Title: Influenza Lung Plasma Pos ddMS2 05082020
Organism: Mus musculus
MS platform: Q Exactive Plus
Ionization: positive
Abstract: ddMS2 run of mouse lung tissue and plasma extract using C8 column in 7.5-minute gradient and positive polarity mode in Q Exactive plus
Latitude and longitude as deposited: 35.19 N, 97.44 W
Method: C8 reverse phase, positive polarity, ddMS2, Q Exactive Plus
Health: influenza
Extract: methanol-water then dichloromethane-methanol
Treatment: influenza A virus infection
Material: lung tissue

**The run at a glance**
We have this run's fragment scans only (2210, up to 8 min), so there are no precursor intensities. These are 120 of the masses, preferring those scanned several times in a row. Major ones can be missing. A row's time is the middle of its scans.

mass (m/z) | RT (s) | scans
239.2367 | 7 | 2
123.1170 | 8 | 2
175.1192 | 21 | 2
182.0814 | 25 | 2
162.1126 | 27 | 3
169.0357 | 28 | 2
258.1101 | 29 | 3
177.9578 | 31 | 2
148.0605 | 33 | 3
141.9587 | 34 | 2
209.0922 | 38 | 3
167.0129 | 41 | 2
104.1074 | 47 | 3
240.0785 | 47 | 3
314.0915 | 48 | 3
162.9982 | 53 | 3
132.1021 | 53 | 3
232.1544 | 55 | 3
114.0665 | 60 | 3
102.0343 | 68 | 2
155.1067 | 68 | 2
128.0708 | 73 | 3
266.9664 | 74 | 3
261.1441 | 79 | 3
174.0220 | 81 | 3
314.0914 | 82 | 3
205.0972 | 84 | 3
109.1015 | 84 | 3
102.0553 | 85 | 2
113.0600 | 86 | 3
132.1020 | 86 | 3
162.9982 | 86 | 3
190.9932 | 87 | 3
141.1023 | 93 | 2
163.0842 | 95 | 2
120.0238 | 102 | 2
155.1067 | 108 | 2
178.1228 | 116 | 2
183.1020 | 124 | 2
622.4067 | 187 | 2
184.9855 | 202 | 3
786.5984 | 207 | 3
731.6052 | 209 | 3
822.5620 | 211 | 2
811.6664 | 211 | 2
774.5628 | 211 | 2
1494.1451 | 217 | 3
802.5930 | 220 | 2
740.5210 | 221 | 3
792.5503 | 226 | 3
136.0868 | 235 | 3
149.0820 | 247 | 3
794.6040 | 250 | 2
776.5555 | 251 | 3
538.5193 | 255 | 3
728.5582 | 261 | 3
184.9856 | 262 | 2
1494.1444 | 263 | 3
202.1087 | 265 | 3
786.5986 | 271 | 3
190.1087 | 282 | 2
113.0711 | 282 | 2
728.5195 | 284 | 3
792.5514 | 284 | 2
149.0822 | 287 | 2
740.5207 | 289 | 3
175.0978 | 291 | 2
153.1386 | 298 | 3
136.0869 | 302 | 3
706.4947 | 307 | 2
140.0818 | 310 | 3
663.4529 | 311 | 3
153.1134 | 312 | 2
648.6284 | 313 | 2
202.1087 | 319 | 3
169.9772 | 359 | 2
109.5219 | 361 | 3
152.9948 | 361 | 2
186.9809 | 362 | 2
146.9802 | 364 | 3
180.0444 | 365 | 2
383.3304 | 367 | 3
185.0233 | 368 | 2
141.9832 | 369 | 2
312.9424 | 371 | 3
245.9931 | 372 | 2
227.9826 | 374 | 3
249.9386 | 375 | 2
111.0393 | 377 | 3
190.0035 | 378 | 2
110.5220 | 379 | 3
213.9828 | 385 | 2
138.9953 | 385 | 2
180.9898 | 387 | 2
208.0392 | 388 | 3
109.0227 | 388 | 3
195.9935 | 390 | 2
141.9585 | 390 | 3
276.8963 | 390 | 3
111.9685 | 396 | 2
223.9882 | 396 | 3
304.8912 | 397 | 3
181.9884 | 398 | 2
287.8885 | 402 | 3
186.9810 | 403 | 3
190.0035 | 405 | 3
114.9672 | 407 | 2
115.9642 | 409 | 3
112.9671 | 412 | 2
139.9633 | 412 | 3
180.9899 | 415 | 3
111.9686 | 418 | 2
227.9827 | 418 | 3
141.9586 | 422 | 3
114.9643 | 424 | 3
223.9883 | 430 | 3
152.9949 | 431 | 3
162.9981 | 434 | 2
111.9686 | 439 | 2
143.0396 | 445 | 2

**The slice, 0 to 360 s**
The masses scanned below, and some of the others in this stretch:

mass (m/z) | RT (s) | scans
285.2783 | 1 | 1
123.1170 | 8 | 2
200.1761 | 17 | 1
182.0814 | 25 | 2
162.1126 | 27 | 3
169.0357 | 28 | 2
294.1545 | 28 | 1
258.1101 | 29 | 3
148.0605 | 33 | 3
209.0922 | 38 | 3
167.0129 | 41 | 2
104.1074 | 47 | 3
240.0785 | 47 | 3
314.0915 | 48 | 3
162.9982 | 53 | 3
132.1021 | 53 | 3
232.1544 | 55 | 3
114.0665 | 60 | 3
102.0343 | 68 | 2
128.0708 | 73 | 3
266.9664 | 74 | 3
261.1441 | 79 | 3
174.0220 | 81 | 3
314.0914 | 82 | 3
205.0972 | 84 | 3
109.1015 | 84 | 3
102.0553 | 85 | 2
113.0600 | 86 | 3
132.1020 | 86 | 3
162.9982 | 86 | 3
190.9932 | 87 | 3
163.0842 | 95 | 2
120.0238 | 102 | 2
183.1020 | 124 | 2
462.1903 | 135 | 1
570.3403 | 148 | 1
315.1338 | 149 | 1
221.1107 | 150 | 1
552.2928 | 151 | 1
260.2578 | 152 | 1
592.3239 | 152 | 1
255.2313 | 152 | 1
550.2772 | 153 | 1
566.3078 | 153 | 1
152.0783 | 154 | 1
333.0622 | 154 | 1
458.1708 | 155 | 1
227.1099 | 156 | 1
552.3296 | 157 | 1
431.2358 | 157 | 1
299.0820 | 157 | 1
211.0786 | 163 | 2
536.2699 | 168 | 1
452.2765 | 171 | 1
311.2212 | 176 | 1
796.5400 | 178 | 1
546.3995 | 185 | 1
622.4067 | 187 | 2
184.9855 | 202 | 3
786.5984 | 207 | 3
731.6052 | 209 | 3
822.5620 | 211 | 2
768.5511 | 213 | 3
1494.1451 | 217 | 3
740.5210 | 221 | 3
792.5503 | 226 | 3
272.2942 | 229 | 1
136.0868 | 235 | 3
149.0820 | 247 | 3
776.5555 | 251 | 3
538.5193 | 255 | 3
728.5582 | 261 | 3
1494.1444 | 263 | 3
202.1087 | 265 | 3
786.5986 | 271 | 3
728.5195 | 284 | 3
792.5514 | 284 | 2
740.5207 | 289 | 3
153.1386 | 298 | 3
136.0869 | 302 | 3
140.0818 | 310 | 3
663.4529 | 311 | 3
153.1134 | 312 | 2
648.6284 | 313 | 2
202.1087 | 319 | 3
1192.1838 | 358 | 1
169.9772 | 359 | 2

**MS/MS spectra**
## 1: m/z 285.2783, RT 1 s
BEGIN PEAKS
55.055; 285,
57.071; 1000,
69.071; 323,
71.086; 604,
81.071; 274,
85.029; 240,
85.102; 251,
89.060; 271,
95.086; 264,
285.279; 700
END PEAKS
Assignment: Ion formula C18H37O2+; adduct and structure open. Class: Fatty Acyls.
Peak assignments: m/z 285.279 C18H37O2+ precursor; m/z 95.086 C7H11+; m/z 85.102 C6H13+; m/z 81.071 C6H9+; m/z 71.086 C5H11+; m/z 69.071 C5H9+; m/z 57.071 C4H9+; m/z 55.055 C4H7+

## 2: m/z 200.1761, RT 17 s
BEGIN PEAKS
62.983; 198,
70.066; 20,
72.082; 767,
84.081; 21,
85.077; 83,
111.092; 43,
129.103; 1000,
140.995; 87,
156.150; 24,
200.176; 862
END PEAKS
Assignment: Ion formula C10H22N3O+; adduct and structure open.
Peak assignments: m/z 200.176 C10H22N3O+ precursor; m/z 129.103 C6H13N2O+ (C4H9N lost); m/z 111.092 C6H11N2+ (C4H11NO lost); m/z 85.077 C4H9N2+; m/z 72.082 C4H10N+

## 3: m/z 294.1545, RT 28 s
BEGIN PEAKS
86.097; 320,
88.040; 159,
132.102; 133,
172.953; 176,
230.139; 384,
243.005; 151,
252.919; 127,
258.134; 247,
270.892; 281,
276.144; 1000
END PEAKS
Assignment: C12H24NO7+; most likely C12H23NO7 as [M+H]+. No structure assigned.
Peak assignments: m/z 276.144 C12H22NO6+ (H2O lost); m/z 258.134 C12H20NO5+ (2 H2O lost); m/z 230.139 C11H20NO4+ (CH2O2 + H2O lost); m/z 132.102 C6H14NO2+; m/z 88.040 C3H6NO2+; m/z 86.097 C5H12N+

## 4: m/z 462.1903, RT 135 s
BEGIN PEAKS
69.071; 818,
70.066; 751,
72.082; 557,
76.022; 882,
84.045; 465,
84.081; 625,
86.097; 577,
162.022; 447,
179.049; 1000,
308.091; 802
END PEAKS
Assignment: C19H32N3O8S+; most likely C19H31N3O8S as [M+H]+. No structure assigned. Class: Carboxylic acids and derivatives. This scan alone may not settle the call.
Peak assignments: m/z 308.091 C10H18N3O6S+; m/z 179.049 C5H11N2O3S+; m/z 162.022 C5H8NO3S+; m/z 86.097 C5H12N+; m/z 84.081 C5H10N+; m/z 84.045 C4H6NO+; m/z 76.022 C2H6NS+; m/z 72.082 C4H10N+; m/z 70.066 C4H8N+; m/z 69.071 C5H9+

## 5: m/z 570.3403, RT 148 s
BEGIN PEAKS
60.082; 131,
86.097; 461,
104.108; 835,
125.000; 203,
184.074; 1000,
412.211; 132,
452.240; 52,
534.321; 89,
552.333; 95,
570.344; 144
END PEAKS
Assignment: Tentatively the lipid LPC 18:1;O3 (C26H52NO10P, [M+H]+). This scan alone may not settle the call.
Peak assignments: m/z 570.344 C26H53NO10P+ precursor; m/z 552.333 C26H51NO9P+ (H2O lost); m/z 534.321 C26H49NO8P+ (2 H2O lost); m/z 412.211 C17H35NO8P+; m/z 184.074 C5H15NO4P+; m/z 125.000 C2H6O4P+; m/z 104.108 C5H14NO+; m/z 86.097 C5H12N+; m/z 60.082 C3H10N+

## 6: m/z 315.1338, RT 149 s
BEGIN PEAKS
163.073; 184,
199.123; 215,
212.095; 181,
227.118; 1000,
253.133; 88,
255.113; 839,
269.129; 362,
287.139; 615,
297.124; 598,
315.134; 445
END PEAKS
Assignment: Tentatively C=CC1=C(C)C(=O)NC1=Cc1[nH]c(C=O)c(CCC(=O)O)c1C or a related isomer (C17H18N2O4, [M+H]+). Class: Tetrapyrroles and derivatives.
Chance of each structure for C17H18N2O4 [M+H]+: C=CC1=C(C)C(=O)NC1=Cc1[nH]c(C=O)c(CCC(=O)O)c1C, p=41%; C=CC1=C(C)C(=Cc2[nH]c(C=O)c(CCC(=O)O)c2C)NC1=O, p=23%; something else, p=36%
Peak assignments: m/z 315.134 C17H19N2O4+ precursor; m/z 287.139 C16H19N2O3+ (CO lost); m/z 269.129 C16H17N2O2+ (CH2O2 lost); m/z 255.113 C15H15N2O2+ (C2H4O2 lost); m/z 227.118 C14H15N2O+ (C3H4O3 lost); m/z 212.095 C13H12N2O+•; m/z 199.123 C13H15N2+; m/z 163.073 C5H11N2O4+

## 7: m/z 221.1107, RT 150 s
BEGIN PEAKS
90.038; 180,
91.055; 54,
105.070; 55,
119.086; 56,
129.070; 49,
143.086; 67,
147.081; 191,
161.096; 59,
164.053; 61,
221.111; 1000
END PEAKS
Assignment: Ion formula C12H17N2S+; adduct and structure open. Class: Benzene and substituted derivatives.
Peak assignments: m/z 221.111 C12H17N2S+ precursor; m/z 164.053 C9H10NS+ (C3H7N lost); m/z 143.086 C11H11+ (CH6N2S lost); m/z 129.070 C10H9+ (C2H8N2S lost); m/z 119.086 C9H11+; m/z 105.070 C8H9+; m/z 91.055 C7H7+; m/z 90.038 C3H8NS+

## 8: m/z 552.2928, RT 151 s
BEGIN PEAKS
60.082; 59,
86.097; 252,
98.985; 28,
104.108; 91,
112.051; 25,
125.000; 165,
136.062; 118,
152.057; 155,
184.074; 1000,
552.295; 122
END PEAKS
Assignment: Small ions: 104.108 C5H14NO+, 86.097 C5H12N+, 60.082 C3H10N+.

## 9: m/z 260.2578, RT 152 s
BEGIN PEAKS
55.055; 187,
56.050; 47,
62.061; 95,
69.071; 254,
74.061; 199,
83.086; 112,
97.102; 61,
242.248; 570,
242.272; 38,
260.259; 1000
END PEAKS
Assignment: Ion formula probably C15H34NO2+. This scan alone may not settle the call.
Peak assignments: m/z 260.259 C15H34NO2+ precursor; m/z 242.248 C15H32NO+ (H2O lost); m/z 97.102 C7H13+; m/z 83.086 C6H11+; m/z 74.061 C3H8NO+; m/z 69.071 C5H9+; m/z 62.061 C2H8NO+; m/z 56.050 C3H6N+; m/z 55.055 C4H7+

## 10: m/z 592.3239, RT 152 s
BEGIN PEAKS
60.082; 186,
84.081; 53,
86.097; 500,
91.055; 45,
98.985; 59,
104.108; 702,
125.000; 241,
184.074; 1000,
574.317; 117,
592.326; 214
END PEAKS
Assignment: Comes out with scan 5, and the two masses fit one molecule, C26H52NO10P, as [M+H]+ there and [M+Na]+ here. From this scan alone: Tentatively 2-(prostaglandin H2)-glycero-3-phosphocholine, CCCCCC(O)C=CC1C2CC(OO2)C1CC=CCCCC(=O)OC(CO)COP(=O)([O-])OCC[N+](C)(C)C or a related isomer (C28H50NO10P, [M+H]+). Class: Fatty Acyls.
Chance of each structure for C28H50NO10P [M+H]+: 2-(prostaglandin H2)-glycero-3-phosphocholine, CCCCCC(O)C=CC1C2CC(OO2)C1CC=CCCCC(=O)OC(CO)COP(=O)([O-])OCC[N+](C)(C)C, p=16%; 2-(prostaglandin E2)-glycero-3-phosphocholine, CCCCCC(O)C=CC1C(O)CC(=O)C1CC=CCCCC(=O)OC(CO)COP(=O)([O-])OCC[N+](C)(C)C, p=12%; something else, p=72%
Peak assignments: m/z 592.326 C28H51NO10P+ precursor; m/z 574.317 C28H49NO9P+ (H2O lost); m/z 184.074 C5H15NO4P+; m/z 125.000 C2H6O4P+; m/z 104.108 C5H14NO+; m/z 98.985 H4O4P+; m/z 91.055 C7H7+; m/z 86.097 C5H12N+; m/z 84.081 C5H10N+; m/z 60.082 C3H10N+

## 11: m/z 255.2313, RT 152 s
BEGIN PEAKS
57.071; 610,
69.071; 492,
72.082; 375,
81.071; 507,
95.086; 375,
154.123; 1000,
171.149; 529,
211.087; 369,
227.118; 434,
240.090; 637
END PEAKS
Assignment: Ion formula C16H31O2+; adduct and structure open.
Peak assignments: m/z 95.086 C7H11+; m/z 81.071 C6H9+; m/z 69.071 C5H9+; m/z 57.071 C4H9+

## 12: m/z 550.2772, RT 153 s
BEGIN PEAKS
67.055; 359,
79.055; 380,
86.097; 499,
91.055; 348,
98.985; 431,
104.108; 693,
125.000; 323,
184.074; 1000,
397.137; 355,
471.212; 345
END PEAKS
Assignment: Ranked ion formulas (unconfirmed): C25H45NO10P+, score 0.65. The first would be C25H44NO10P as [M+H]+. Assuming C25H45NO10P+: assigned product ions: 184.074 C5H15NO4P+, 125.000 C2H6O4P+, 104.108 C5H14NO+, 98.985 H4O4P+, 91.055 C7H7+, 86.097 C5H12N+, 79.055 C6H7+, 67.055 C5H7+.

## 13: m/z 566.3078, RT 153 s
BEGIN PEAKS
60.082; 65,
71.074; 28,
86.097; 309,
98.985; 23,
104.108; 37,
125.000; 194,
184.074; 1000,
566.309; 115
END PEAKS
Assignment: Ion formula probably C24H50NNaO10P+. This ion alone may not settle the call.
Peak assignments: m/z 566.309 C24H50NNaO10P+ precursor; m/z 86.097 C5H12N+; m/z 60.082 C3H10N+

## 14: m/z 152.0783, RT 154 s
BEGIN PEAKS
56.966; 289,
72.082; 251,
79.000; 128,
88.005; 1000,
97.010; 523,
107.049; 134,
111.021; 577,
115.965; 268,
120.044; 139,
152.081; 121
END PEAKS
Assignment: Small ions: 72.082 C4H10N+.

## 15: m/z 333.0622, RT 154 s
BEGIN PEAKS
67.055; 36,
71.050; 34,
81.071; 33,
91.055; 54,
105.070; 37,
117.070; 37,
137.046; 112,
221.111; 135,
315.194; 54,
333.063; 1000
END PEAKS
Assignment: Small ions: 117.070 C9H9+, 105.070 C8H9+, 91.055 C7H7+, 81.071 C6H9+, 71.050 C4H7O+, 67.055 C5H7+. Commonly read as 91.055 (benzyl or tropylium), though other structures fit.

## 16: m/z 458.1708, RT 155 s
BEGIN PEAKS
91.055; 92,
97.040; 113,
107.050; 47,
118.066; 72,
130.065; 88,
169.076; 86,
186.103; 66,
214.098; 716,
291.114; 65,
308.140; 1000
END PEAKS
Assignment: Ion formula probably C26H24N3O5+.
Peak assignments: m/z 308.140 C18H18N3O2+; m/z 291.114 C18H15N2O2+; m/z 214.098 C12H12N3O+; m/z 186.103 C11H12N3+; m/z 169.076 C11H9N2+; m/z 130.065 C9H8N+; m/z 118.066 C8H8N+; m/z 107.050 C7H7O+; m/z 97.040 C4H5N2O+; m/z 91.055 C7H7+

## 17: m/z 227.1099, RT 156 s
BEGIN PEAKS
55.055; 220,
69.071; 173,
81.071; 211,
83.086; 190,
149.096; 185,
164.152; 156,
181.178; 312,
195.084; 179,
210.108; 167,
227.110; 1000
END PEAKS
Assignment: C12H19O2S+; most likely C12H18O2S as [M+H]+. No structure assigned.
Peak assignments: m/z 227.110 C12H19O2S+ precursor; m/z 210.108 C12H18OS+•; m/z 195.084 C11H15OS+ (CH4O lost); m/z 149.096 C10H13O+ (C2H6OS lost); m/z 83.086 C6H11+; m/z 81.071 C6H9+; m/z 69.071 C5H9+; m/z 55.055 C4H7+

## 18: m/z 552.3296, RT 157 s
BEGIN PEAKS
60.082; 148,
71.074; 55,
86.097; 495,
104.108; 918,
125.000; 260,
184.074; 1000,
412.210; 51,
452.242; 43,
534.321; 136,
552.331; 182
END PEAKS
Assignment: Tentatively the lipid LPC 18:2;O2 (C26H50NO9P, [M+H]+).
Peak assignments: m/z 552.331 C26H51NO9P+ precursor; m/z 534.321 C26H49NO8P+ (H2O lost); m/z 452.242 C20H39NO8P+; m/z 412.210 C17H35NO8P+; m/z 184.074 C5H15NO4P+; m/z 125.000 C2H6O4P+; m/z 104.108 C5H14NO+; m/z 86.097 C5H12N+; m/z 60.082 C3H10N+

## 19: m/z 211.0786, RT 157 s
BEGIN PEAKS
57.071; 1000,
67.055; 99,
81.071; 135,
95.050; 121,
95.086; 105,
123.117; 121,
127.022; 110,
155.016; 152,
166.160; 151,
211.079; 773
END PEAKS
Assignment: Ion formula probably C11H15O2S+.
Peak assignments: m/z 211.079 C11H15O2S+ precursor; m/z 155.016 C7H7O2S+ (C4H8 lost); m/z 127.022 C6H7OS+ (C5H8O lost); m/z 123.117 C9H15+ (C2O2S lost); m/z 95.086 C7H11+; m/z 95.050 C6H7O+; m/z 81.071 C6H9+; m/z 67.055 C5H7+; m/z 57.071 C4H9+

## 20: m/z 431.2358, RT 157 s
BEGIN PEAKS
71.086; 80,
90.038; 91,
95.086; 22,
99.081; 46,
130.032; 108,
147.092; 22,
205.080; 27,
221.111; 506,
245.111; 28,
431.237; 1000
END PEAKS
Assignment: Ranked ion formulas (unconfirmed): C24H35N2O3S+, score 0.86. The first would be C24H34N2O3S as [M+H]+. Assuming C24H35N2O3S+: assigned ions: 221.111 C12H17N2S+, 205.080 C11H13N2S+, 147.092 C9H11N2+, 130.032 C5H8NOS+, 99.081 C6H11O+, 95.086 C7H11+, 90.038 C3H8NS+, 71.086 C5H11+.

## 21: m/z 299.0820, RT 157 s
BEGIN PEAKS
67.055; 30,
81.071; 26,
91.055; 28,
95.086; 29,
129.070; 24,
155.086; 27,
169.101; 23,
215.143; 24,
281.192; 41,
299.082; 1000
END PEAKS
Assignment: Small ions: 169.101 C13H13+, 155.086 C12H11+, 129.070 C10H9+, 95.086 C7H11+, 91.055 C7H7+, 81.071 C6H9+, 67.055 C5H7+. Commonly read as 91.055 (benzyl or tropylium), though other structures fit.

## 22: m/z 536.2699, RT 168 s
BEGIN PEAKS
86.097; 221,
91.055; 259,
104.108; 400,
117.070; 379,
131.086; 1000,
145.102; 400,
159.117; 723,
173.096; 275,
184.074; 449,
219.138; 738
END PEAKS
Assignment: The ion is best explained as C24H42NO12+.
Peak assignments: m/z 219.138 C14H19O2+; m/z 173.096 C12H13O+; m/z 159.117 C12H15+; m/z 145.102 C11H13+; m/z 131.086 C10H11+; m/z 117.070 C9H9+; m/z 91.055 C7H7+

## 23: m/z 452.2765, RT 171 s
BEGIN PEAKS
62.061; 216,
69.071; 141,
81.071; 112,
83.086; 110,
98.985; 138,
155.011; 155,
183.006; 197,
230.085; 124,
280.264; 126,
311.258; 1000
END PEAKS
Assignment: Ion formula C21H43NO7P+; adduct and structure open. Class: Glycerophospholipids.
Peak assignments: m/z 311.258 C19H35O3+; m/z 280.264 C18H34NO+; m/z 183.006 C4H8O6P+; m/z 155.011 C3H8O5P+; m/z 98.985 H4O4P+; m/z 83.086 C6H11+; m/z 81.071 C6H9+; m/z 69.071 C5H9+; m/z 62.061 C2H8NO+

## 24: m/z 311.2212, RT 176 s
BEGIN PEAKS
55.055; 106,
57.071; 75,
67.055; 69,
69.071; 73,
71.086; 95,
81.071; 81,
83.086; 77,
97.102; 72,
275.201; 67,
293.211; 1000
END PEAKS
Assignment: Ion formula C18H31O4+; adduct and structure open.
Peak assignments: m/z 293.211 C18H29O3+ (H2O lost); m/z 275.201 C18H27O2+ (2 H2O lost); m/z 97.102 C7H13+; m/z 83.086 C6H11+; m/z 81.071 C6H9+; m/z 71.086 C5H11+; m/z 69.071 C5H9+; m/z 67.055 C5H7+; m/z 57.071 C4H9+; m/z 55.055 C4H7+

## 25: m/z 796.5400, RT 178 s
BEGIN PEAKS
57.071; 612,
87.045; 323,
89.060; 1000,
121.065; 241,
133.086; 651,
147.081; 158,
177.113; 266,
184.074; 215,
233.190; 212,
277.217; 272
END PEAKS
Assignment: C40H78NO14+; most likely C40H74O14 as [M+NH4]+. No structure assigned. Class: Benzene and substituted derivatives.
Chance of each structure for C40H74O14 [M+NH4]+: Triton X-100.13, CC(C)(C)CC(C)(C)c1ccc(OCCOCCOCCOCCOCCOCCOCCOCCOCCOCCOCCOCCOCCO)cc1, p=48%; CCCCCCCCc1ccc(OCCOCCOCCOCCOCCOCCOCCOCCOCCOCCOCCOCCOCCO)cc1, p=15%; something else, p=37%
Peak assignments: m/z 277.217 C18H29O2+; m/z 233.190 C16H25O+; m/z 177.113 C8H17O4+; m/z 147.081 C10H11O+; m/z 133.086 C6H13O3+; m/z 121.065 C8H9O+; m/z 89.060 C4H9O2+; m/z 87.045 C4H7O2+; m/z 57.071 C4H9+

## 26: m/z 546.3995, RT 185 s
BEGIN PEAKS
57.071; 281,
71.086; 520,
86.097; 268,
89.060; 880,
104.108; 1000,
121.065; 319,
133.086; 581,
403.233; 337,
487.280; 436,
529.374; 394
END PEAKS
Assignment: Ion formula C29H56NO8+; adduct and structure open.
Peak assignments: m/z 529.374 C29H53O8+ (NH3 lost); m/z 121.065 C8H9O+; m/z 71.086 C5H11+; m/z 57.071 C4H9+

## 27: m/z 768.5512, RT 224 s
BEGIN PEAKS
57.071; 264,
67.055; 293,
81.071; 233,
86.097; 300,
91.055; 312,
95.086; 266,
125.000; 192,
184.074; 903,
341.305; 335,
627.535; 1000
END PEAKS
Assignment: Ion formula C43H79NO8P+; adduct and structure open. Class: Glycerophospholipids.
Peak assignments: m/z 184.074 C5H15NO4P+; m/z 125.000 C2H6O4P+; m/z 95.086 C7H11+; m/z 91.055 C7H7+; m/z 86.097 C5H12N+; m/z 81.071 C6H9+; m/z 67.055 C5H7+; m/z 57.071 C4H9+

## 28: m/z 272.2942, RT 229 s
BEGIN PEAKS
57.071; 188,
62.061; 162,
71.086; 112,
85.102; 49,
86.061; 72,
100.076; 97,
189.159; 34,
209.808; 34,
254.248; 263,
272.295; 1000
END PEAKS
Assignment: C17H38NO+; most likely C17H37NO as [M+H]+. No structure assigned.

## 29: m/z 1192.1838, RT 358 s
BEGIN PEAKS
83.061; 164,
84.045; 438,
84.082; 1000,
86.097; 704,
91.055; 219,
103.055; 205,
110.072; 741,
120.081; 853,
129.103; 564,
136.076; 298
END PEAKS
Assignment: Small ions: 136.076 C8H10NO+, 129.103 C6H13N2O+, 120.081 C8H10N+, 110.072 C5H8N3+, 103.055 C8H7+, 91.055 C7H7+, 86.097 C5H12N+, 84.082 C5H10N+, 84.045 C4H6NO+, 83.061 C4H7N2+. Commonly read as 136.076 (tyrosine immonium), 120.081 (phenylalanine immonium), 110.072 (histidine immonium), though other structures fit.

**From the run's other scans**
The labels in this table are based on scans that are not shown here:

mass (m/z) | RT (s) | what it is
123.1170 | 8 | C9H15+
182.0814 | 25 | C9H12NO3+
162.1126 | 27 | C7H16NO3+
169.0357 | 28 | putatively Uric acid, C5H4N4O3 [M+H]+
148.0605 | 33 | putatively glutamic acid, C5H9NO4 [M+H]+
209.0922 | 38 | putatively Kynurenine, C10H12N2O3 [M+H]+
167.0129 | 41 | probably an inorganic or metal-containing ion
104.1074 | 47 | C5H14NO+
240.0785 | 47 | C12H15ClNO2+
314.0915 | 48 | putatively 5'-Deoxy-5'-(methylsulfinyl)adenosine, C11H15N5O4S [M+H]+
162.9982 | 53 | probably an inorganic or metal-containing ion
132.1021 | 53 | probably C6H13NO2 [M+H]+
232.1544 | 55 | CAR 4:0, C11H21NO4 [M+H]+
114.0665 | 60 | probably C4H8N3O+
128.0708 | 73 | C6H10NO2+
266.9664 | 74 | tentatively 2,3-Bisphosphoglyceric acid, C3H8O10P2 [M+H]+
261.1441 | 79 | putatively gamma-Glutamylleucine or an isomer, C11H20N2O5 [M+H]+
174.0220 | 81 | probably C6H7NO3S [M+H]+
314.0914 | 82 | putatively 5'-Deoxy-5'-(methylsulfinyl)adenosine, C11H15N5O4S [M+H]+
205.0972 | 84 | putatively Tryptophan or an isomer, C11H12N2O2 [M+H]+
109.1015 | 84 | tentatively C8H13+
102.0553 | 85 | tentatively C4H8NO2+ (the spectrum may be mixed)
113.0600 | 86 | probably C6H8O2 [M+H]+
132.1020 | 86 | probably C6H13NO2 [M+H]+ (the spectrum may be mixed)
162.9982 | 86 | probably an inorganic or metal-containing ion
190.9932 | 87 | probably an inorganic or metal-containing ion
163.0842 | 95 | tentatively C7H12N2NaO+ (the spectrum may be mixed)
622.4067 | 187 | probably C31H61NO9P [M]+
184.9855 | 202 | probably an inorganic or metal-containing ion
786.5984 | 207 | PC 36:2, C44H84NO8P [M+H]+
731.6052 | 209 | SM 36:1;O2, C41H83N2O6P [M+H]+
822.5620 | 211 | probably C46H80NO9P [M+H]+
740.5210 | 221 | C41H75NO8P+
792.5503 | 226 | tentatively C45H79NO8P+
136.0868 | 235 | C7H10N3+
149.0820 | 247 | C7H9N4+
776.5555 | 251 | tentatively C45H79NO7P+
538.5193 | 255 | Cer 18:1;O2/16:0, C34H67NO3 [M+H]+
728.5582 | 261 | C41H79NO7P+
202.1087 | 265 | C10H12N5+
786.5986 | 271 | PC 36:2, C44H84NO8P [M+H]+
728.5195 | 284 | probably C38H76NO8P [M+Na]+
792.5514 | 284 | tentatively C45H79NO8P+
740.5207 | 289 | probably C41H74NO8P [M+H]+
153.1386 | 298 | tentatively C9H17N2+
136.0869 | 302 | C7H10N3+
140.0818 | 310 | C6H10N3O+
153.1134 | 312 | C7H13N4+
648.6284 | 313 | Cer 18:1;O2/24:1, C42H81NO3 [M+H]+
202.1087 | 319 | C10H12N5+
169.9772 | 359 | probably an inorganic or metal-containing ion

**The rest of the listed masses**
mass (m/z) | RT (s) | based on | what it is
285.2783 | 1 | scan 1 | C18H37O2+
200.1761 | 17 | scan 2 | C10H22N3O+
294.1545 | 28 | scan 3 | probably C12H23NO7 [M+H]+
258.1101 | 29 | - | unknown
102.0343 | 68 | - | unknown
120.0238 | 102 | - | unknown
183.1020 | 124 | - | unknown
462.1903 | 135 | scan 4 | probably C19H31N3O8S [M+H]+
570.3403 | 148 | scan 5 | tentatively LPC 18:1;O3, C26H52NO10P [M+H]+
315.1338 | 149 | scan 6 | tentatively C=CC1=C(C)C(=O)NC1=Cc1[nH]c(C=O)c(CCC(=O)O)c1C or an isomer, C17H18N2O4 [M+H]+
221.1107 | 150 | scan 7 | C12H17N2S+
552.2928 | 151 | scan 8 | unknown
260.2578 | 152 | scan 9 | tentatively C15H34NO2+
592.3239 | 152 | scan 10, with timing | tentatively 2-(prostaglandin H2)-glycero-3-phosphocholine or an isomer, C28H50NO10P [M+H]+, though it may just be [M+Na]+ of the molecule that gives 570.3403 (tentatively LPC 18:1;O3)
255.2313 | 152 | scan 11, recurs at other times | C16H31O2+ (perhaps background, or a peak's tail)
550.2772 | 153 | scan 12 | unknown
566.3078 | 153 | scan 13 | tentatively C24H50NNaO10P+
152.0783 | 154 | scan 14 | unknown
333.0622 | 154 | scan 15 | unknown
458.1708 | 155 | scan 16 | tentatively C26H24N3O5+
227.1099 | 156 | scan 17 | probably C12H18O2S [M+H]+
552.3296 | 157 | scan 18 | tentatively LPC 18:2;O2, C26H50NO9P [M+H]+
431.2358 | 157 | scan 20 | unknown
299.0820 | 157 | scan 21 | unknown
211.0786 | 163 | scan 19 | tentatively C11H15O2S+
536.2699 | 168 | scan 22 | C24H42NO12+
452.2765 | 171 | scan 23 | C21H43NO7P+
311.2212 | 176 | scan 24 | C18H31O4+
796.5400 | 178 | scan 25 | probably C40H74O14 [M+NH4]+, in a PEG-type series, so probably a contaminant
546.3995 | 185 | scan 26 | C29H56NO8+
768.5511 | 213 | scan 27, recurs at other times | C43H79NO8P+ (perhaps background, or a peak's tail)
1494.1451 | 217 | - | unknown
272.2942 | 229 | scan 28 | probably C17H37NO [M+H]+
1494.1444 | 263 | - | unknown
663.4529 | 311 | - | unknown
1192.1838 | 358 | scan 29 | unknown